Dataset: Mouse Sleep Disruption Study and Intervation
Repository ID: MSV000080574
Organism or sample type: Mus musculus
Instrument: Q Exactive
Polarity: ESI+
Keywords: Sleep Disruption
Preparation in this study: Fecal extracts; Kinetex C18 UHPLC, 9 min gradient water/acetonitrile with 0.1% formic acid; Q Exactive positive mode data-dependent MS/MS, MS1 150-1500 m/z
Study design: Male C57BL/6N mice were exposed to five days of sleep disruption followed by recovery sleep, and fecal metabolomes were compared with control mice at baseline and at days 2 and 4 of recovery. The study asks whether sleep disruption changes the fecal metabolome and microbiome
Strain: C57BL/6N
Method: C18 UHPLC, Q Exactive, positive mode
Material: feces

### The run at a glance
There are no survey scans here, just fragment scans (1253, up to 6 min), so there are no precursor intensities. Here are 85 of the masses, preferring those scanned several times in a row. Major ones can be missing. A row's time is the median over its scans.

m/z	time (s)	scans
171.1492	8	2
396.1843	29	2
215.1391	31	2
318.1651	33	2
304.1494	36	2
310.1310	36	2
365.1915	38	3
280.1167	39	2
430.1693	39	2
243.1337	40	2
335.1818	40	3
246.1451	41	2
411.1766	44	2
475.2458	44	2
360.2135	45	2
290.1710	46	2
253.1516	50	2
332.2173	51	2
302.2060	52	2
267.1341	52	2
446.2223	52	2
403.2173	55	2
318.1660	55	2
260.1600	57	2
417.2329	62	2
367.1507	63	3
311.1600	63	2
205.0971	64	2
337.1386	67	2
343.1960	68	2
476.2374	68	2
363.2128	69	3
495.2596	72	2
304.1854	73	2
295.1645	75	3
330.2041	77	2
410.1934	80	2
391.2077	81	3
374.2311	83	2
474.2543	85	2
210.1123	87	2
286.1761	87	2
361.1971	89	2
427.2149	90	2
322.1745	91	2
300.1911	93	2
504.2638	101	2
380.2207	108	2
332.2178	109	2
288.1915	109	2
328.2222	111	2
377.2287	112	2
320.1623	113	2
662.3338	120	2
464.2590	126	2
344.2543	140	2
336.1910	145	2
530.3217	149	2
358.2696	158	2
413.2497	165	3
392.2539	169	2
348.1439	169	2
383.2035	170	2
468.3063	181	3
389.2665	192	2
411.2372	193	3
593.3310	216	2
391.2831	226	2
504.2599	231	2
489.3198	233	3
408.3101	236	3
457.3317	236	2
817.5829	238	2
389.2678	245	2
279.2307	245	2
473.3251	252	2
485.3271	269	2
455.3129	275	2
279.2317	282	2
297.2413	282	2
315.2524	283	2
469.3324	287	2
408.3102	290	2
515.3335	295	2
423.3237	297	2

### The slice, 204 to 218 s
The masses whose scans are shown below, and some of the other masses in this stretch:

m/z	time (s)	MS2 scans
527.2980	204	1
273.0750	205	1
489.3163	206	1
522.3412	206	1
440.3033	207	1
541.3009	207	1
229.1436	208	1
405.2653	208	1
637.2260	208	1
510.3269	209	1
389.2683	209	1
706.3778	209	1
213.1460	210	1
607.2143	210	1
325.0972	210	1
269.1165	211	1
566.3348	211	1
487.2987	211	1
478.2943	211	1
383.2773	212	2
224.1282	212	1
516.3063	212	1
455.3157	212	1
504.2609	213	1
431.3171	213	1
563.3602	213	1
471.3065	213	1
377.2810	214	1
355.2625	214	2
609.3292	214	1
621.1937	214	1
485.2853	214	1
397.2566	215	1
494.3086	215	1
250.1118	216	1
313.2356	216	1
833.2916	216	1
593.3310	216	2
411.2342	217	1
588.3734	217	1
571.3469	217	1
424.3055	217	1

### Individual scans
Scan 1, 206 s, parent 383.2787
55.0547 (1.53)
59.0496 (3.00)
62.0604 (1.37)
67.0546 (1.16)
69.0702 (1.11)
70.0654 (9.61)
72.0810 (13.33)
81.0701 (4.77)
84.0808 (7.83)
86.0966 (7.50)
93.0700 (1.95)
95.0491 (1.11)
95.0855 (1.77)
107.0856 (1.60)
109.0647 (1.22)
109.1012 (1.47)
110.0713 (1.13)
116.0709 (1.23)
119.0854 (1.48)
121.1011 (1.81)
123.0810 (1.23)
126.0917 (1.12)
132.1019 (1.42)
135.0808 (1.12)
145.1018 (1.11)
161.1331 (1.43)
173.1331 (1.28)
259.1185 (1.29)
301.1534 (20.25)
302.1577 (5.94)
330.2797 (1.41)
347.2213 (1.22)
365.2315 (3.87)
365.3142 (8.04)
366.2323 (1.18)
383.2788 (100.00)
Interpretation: By mass alone: 173.1331 C13H17+, 161.1331 C12H17+, 145.1018 C11H13+, 135.0808 C9H11O+, 126.0917 C7H12NO+, 123.0810 C8H11O+, 121.1011 C9H13+, 119.0854 C9H11+, 116.0709 C5H10NO2+, 109.1012 C8H13+, 107.0856 C8H11+, 95.0855 C7H11+, 93.0700 C7H9+, 86.0966 C5H12N+, 84.0808 C5H10N+, 81.0701 C6H9+, 72.0810 C4H10N+, 70.0654 C4H8N+, 69.0702 C5H9+, 67.0546 C5H7+, 62.0604 C2H8NO+, 59.0496 C3H7O+, 55.0547 C4H7+. Possible markers: 86.0966 (leucine or isoleucine immonium), 84.0808 (lysine or pipecolate immonium), 70.0654 (proline immonium). Formula: undetermined. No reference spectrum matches.

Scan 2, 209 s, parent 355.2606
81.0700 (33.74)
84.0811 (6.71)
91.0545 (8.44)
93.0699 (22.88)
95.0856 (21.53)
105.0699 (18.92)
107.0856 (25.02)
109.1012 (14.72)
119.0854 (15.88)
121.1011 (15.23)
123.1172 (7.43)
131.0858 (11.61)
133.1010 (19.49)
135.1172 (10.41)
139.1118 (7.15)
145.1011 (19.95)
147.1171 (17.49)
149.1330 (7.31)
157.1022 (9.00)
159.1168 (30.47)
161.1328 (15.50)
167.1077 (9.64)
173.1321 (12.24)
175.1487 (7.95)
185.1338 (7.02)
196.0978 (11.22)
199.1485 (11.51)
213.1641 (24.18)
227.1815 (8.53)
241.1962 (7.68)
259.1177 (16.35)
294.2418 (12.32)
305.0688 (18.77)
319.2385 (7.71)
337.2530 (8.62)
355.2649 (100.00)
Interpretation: Mass differences fit 2 H2O to 319.2385. By mass alone: 173.1321 C13H17+, 161.1328 C12H17+, 159.1168 C12H15+, 149.1330 C11H17+, 147.1171 C11H15+, 145.1011 C11H13+, 135.1172 C10H15+, 133.1010 C10H13+, 131.0858 C10H11+, 123.1172 C9H15+, 121.1011 C9H13+, 119.0854 C9H11+, 109.1012 C8H13+, 107.0856 C8H11+, 105.0699 C8H9+, 95.0856 C7H11+, 93.0699 C7H9+, 91.0545 C7H7+, 84.0811 C5H10N+, 81.0700 C6H9+. Possible markers: 91.0545 (benzyl or tropylium), 84.0811 (lysine or pipecolate immonium). Tentative formulas, best first: C19H35N2O4+ 0.09. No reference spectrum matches.

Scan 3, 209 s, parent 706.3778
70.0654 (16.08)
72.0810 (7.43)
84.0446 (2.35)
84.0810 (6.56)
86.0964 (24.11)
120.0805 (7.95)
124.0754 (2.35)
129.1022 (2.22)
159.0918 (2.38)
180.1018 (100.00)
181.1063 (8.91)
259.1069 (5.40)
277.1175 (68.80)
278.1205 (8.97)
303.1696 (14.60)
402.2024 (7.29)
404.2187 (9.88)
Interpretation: By mass alone: 86.0964 C5H12N+, 84.0810 C5H10N+, 72.0810 C4H10N+, 70.0654 C4H8N+. Possible markers: 86.0964 (leucine or isoleucine immonium), 70.0654 (proline immonium). Formula: undetermined. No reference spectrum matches.

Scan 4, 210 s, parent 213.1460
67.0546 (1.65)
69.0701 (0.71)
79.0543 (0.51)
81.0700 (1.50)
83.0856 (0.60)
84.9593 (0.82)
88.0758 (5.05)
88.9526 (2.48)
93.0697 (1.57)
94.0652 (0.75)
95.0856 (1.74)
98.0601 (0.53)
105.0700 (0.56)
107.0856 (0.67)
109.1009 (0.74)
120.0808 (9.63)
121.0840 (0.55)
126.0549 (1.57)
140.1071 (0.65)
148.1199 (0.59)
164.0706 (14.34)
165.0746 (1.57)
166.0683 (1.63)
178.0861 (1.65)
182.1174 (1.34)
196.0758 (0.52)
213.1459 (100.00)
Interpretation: Formula: undetermined. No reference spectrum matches.

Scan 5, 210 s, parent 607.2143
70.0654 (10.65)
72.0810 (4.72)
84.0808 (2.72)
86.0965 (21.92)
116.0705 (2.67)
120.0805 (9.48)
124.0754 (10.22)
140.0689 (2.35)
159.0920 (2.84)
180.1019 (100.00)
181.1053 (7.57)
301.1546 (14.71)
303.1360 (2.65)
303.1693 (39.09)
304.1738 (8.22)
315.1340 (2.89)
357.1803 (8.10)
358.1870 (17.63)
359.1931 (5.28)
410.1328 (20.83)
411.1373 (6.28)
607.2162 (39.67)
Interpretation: By mass alone: 86.0965 C5H12N+, 70.0654 C4H8N+. Possible markers: 86.0965 (leucine or isoleucine immonium). Formula: undetermined. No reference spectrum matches.

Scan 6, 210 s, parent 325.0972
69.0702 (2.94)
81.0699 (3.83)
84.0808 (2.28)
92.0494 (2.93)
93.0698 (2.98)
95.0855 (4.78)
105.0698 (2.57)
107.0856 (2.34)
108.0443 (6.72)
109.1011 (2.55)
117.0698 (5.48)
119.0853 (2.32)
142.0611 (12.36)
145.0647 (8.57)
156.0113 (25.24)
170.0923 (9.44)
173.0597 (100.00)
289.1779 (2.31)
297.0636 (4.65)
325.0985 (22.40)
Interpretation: Likely formula C13H16N4O4S ([M+H]+, ion C13H17N4O4S+).
Assigned peaks: 95.0855: C7H11+; 108.0443: C6H6NO+; 117.0698: C9H9+; 142.0611: C5H8N3O2+ (loss of C8H9NO2S); 145.0647: C10H9O+ (loss of C3H8N4O3S); 156.0113: C6H6NO2S+ (loss of C7H11N3O2); 170.0923: C7H12N3O2+ (loss of C6H5NO2S); 173.0597: C11H9O2+ (loss of C2H8N4O2S); 297.0636: C11H13N4O4S+ (loss of C2H4); 325.0985: C13H17N4O4S+ (precursor)

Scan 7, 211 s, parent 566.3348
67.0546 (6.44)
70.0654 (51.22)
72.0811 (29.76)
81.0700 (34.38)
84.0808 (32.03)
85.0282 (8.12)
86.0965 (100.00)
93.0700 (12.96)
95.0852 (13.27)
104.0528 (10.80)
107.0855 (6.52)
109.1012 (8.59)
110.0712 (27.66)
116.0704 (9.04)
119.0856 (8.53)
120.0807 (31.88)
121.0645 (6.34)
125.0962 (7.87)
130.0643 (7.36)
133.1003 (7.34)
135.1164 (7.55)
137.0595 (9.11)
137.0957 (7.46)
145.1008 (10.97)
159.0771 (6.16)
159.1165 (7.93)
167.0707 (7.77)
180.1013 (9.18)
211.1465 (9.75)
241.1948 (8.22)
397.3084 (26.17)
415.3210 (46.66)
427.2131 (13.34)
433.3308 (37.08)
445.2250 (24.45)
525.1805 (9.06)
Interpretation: Tentative composition C27H52NO9S+. This scan alone may not settle the call.
Assigned peaks: 67.0546: C5H7+; 81.0700: C6H9+; 85.0282: C4H5O2+; 93.0700: C7H9+; 95.0852: C7H11+; 107.0855: C8H11+; 109.1012: C8H13+; 119.0856: C9H11+; 121.0645: C8H9O+; 125.0962: C8H13O+; 133.1003: C10H13+; 135.1164: C10H15+; 137.0595: C8H9O2+; 137.0957: C9H13O+; 145.1008: C11H13+; 159.1165: C12H15+; 167.0707: C9H11O3+; 180.1013: C10H14NO2+; 241.1948: C18H25+; 415.3210: C24H47O3S+ (loss of C3H5NO6)

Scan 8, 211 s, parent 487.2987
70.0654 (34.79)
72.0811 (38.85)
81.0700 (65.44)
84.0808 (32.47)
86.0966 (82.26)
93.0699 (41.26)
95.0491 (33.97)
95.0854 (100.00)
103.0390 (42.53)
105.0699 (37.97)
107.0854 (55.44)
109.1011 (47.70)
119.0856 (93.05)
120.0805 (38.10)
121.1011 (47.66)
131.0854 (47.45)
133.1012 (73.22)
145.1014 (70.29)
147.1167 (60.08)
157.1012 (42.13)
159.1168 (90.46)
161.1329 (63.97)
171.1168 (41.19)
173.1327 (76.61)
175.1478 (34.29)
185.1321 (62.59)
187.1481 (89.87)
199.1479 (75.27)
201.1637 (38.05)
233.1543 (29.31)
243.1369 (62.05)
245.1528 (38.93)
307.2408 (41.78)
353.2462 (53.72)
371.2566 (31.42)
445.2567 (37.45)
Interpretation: By mass alone: 173.1327 C13H17+, 171.1168 C13H15+, 161.1329 C12H17+, 159.1168 C12H15+, 157.1012 C12H13+, 147.1167 C11H15+, 145.1014 C11H13+, 133.1012 C10H13+, 131.0854 C10H11+, 121.1011 C9H13+, 119.0856 C9H11+, 109.1011 C8H13+, 107.0854 C8H11+, 105.0699 C8H9+, 103.0390 C4H7O3+, 95.0854 C7H11+, 93.0699 C7H9+, 86.0966 C5H12N+, 84.0808 C5H10N+, 81.0700 C6H9+, 72.0811 C4H10N+, 70.0654 C4H8N+. Possible markers: 86.0966 (leucine or isoleucine immonium), 84.0808 (lysine or pipecolate immonium), 70.0654 (proline immonium). Tentative formulas, best first: C28H43N2O3S+ 0.21. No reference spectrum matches.

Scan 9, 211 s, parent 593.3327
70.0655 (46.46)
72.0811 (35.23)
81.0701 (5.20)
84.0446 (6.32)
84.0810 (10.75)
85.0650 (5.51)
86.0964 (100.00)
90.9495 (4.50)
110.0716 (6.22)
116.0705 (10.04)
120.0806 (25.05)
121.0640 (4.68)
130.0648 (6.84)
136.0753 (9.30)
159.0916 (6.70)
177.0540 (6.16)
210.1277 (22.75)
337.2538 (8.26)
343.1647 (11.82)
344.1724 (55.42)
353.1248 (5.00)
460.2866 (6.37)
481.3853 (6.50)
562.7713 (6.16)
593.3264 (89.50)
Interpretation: By mass alone: 159.0916 C10H11N2+, 130.0648 C9H8N+, 116.0705 C5H10NO2+, 86.0964 C5H12N+, 84.0810 C5H10N+, 84.0446 C4H6NO+, 81.0701 C6H9+, 72.0811 C4H10N+, 70.0655 C4H8N+. Possible markers: 86.0964 (leucine or isoleucine immonium), 70.0655 (proline immonium). Formula: undetermined. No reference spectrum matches.

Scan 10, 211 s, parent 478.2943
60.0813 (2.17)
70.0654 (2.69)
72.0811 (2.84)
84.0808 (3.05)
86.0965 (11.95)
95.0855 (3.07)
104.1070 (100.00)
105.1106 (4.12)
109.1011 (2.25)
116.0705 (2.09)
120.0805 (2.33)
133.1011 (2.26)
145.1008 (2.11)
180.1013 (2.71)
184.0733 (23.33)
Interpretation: Likely formula C23H44NO7P ([M+H]+, ion C23H45NO7P+). Likely class: Glycerophospholipids.
Assigned peaks: 86.0965: C5H12N+; 104.1070: C5H14NO+; 184.0733: C5H15NO4P+

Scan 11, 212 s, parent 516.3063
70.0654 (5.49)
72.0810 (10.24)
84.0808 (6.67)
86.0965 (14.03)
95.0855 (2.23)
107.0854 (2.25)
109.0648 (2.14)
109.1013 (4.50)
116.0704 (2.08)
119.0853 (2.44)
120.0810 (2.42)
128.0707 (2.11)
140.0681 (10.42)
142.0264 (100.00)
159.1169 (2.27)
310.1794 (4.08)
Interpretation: Tentative composition C26H47NO7P+. This scan alone may not settle the call.
Assigned peaks: 70.0654: C4H8N+; 72.0810: C4H10N+; 84.0808: C5H10N+; 86.0965: C5H12N+; 109.1013: C8H13+; 142.0264: C2H9NO4P+; 310.1794: C13H29NO5P+
Possible structures for C26H46NO7P [M+H]+ (probability): AKML C, CC1CCCC=CCCCCCCCCC(O)CC=CC(OP(=O)(O)OCCN)CC=CC(=O)O1: 11%; not listed: 89%

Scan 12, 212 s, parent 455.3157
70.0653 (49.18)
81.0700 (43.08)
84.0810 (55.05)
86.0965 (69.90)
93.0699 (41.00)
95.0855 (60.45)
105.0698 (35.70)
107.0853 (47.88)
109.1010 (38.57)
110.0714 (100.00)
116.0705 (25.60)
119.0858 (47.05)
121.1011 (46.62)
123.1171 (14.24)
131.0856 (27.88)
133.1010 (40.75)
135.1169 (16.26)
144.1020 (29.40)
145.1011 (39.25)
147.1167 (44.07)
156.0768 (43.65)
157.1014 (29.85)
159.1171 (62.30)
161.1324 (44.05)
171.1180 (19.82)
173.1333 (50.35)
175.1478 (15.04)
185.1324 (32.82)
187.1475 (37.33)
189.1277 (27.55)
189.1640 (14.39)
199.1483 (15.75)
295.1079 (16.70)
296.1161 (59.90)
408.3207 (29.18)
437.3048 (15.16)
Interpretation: Mass differences fit H2O to 437.3048. By mass alone: 173.1333 C13H17+, 161.1324 C12H17+, 159.1171 C12H15+, 157.1014 C12H13+, 147.1167 C11H15+, 145.1011 C11H13+, 135.1169 C10H15+, 133.1010 C10H13+, 131.0856 C10H11+, 123.1171 C9H15+, 121.1011 C9H13+, 119.0858 C9H11+, 116.0705 C5H10NO2+, 109.1010 C8H13+, 107.0853 C8H11+, 105.0698 C8H9+, 95.0855 C7H11+, 93.0699 C7H9+, 86.0965 C5H12N+, 84.0810 C5H10N+, 81.0700 C6H9+, 70.0653 C4H8N+. Possible markers: 86.0965 (leucine or isoleucine immonium), 84.0810 (lysine or pipecolate immonium), 70.0653 (proline immonium). Tentative formulas, best first: C30H39N4+ 0.10. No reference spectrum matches.

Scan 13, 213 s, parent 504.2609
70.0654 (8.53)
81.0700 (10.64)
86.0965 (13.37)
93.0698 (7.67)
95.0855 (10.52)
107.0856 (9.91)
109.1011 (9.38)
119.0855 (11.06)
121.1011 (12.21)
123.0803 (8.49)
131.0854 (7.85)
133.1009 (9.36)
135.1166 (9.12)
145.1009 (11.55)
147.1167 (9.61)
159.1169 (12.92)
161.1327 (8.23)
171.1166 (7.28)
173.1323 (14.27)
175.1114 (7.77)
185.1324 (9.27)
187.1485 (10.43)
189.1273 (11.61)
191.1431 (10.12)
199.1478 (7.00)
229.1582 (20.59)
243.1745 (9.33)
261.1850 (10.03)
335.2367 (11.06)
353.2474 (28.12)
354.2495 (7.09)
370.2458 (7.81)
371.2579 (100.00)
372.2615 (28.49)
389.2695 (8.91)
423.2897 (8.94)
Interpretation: The ion is C24H42NO8S+.

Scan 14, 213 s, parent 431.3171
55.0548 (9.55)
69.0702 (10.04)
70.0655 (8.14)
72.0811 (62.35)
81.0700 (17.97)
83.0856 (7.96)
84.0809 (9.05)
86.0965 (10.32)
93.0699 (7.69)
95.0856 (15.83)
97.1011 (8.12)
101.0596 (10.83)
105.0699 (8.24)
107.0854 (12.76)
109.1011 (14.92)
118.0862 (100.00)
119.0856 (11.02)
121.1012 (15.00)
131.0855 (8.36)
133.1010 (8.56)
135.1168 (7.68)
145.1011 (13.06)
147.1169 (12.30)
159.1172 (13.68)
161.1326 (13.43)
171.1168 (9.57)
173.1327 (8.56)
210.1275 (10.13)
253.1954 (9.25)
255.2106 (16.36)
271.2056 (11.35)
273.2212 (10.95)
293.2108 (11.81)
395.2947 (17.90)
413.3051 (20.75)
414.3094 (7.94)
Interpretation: Mass differences fit H2O to 413.3051, 2 H2O to 395.2947. By mass alone: 173.1327 C13H17+, 171.1168 C13H15+, 161.1326 C12H17+, 159.1172 C12H15+, 147.1169 C11H15+, 145.1011 C11H13+, 135.1168 C10H15+, 133.1010 C10H13+, 131.0855 C10H11+, 121.1012 C9H13+, 119.0856 C9H11+, 118.0862 C5H12NO2+, 109.1011 C8H13+, 107.0854 C8H11+, 105.0699 C8H9+, 97.1011 C7H13+, 95.0856 C7H11+, 93.0699 C7H9+, 86.0965 C5H12N+, 84.0809 C5H10N+, 83.0856 C6H11+, 81.0700 C6H9+, 72.0811 C4H10N+, 70.0655 C4H8N+, 69.0702 C5H9+, 55.0548 C4H7+. Formula: undetermined. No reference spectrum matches.

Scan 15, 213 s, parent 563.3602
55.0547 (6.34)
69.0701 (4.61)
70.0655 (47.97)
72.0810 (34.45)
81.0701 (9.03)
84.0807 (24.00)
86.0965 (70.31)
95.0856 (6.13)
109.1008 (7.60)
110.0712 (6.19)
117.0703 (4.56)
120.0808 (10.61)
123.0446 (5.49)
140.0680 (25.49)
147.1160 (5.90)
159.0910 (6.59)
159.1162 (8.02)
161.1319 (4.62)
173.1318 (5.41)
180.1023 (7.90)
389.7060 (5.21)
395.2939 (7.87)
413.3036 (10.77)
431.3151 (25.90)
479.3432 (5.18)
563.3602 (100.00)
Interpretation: By mass alone: 161.1319 C12H17+, 159.1162 C12H15+, 159.0910 C10H11N2+, 123.0446 C7H7O2+, 117.0703 C9H9+, 109.1008 C8H13+, 95.0856 C7H11+, 86.0965 C5H12N+, 84.0807 C5H10N+, 81.0701 C6H9+, 72.0810 C4H10N+, 70.0655 C4H8N+, 69.0701 C5H9+, 55.0547 C4H7+. Possible markers: 86.0965 (leucine or isoleucine immonium), 84.0807 (lysine or pipecolate immonium), 70.0655 (proline immonium). Formula: undetermined. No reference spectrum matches.

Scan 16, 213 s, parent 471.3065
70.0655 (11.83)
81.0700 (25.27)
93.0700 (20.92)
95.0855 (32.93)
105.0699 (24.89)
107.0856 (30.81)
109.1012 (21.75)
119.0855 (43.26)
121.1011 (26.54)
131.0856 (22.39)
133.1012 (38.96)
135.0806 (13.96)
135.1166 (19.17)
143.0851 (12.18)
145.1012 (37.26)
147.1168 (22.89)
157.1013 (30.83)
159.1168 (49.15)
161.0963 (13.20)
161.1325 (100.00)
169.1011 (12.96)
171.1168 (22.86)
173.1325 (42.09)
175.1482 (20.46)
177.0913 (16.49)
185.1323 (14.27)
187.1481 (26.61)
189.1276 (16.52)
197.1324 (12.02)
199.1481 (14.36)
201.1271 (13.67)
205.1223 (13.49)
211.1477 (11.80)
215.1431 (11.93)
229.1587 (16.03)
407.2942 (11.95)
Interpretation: By mass alone: 173.1325 C13H17+, 171.1168 C13H15+, 169.1011 C13H13+, 161.1325 C12H17+, 159.1168 C12H15+, 157.1013 C12H13+, 147.1168 C11H15+, 145.1012 C11H13+, 143.0851 C11H11+, 135.1166 C10H15+, 133.1012 C10H13+, 131.0856 C10H11+, 121.1011 C9H13+, 119.0855 C9H11+, 109.1012 C8H13+, 107.0856 C8H11+, 105.0699 C8H9+, 95.0855 C7H11+, 93.0700 C7H9+, 81.0700 C6H9+, 70.0655 C4H8N+. Tentative formulas, best first: C24H43N2O7+ 0.12. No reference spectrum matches.

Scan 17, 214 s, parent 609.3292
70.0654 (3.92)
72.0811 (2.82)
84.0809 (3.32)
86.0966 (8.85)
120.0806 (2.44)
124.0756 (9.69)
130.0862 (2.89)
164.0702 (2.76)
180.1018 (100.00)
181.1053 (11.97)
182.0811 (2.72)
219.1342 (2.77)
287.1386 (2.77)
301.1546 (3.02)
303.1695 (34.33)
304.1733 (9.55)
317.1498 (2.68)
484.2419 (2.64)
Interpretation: Tentative composition C33H45N4O7+.
Assigned peaks: 86.0966: C5H12N+; 124.0756: C7H10NO+; 180.1018: C10H14NO2+; 303.1695: C17H23N2O3+

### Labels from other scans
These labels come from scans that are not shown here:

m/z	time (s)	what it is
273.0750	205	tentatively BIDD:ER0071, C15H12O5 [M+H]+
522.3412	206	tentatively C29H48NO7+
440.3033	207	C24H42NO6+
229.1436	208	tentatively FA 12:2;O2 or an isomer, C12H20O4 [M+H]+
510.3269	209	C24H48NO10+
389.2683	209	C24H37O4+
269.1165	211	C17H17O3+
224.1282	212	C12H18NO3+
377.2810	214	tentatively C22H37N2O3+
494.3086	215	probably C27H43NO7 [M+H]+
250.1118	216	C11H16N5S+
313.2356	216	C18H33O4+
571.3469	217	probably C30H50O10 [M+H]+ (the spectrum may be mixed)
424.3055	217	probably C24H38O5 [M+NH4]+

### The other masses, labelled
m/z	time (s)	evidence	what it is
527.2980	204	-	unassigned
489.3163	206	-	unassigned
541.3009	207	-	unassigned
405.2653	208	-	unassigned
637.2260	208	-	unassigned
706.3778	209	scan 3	unassigned
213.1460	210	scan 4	unassigned
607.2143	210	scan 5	unassigned
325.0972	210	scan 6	probably C13H16N4O4S [M+H]+
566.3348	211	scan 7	tentatively C27H52NO9S+
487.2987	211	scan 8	unassigned
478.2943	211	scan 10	probably C23H44NO7P [M+H]+
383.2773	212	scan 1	unassigned
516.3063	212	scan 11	tentatively C26H47NO7P+
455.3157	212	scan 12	unassigned
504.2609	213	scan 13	probably C24H42NO8S+
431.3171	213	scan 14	unassigned
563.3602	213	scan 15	unassigned
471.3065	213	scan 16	unassigned
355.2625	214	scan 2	unassigned
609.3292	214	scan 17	tentatively C33H45N4O7+
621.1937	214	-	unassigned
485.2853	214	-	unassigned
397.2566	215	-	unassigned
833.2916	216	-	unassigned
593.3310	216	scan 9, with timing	probably [M+Na]+ of the molecule that gives 571.3469 (C30H50O10)
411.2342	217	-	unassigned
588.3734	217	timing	probably [M+NH4]+ of the molecule that gives 571.3469 (C30H50O10)

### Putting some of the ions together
- At 217 s, 3 masses probably come from one molecule, C30H50O10: 571.3469 [M+H]+, 593.3310 [M+Na]+ and 588.3734 [M+NH4]+.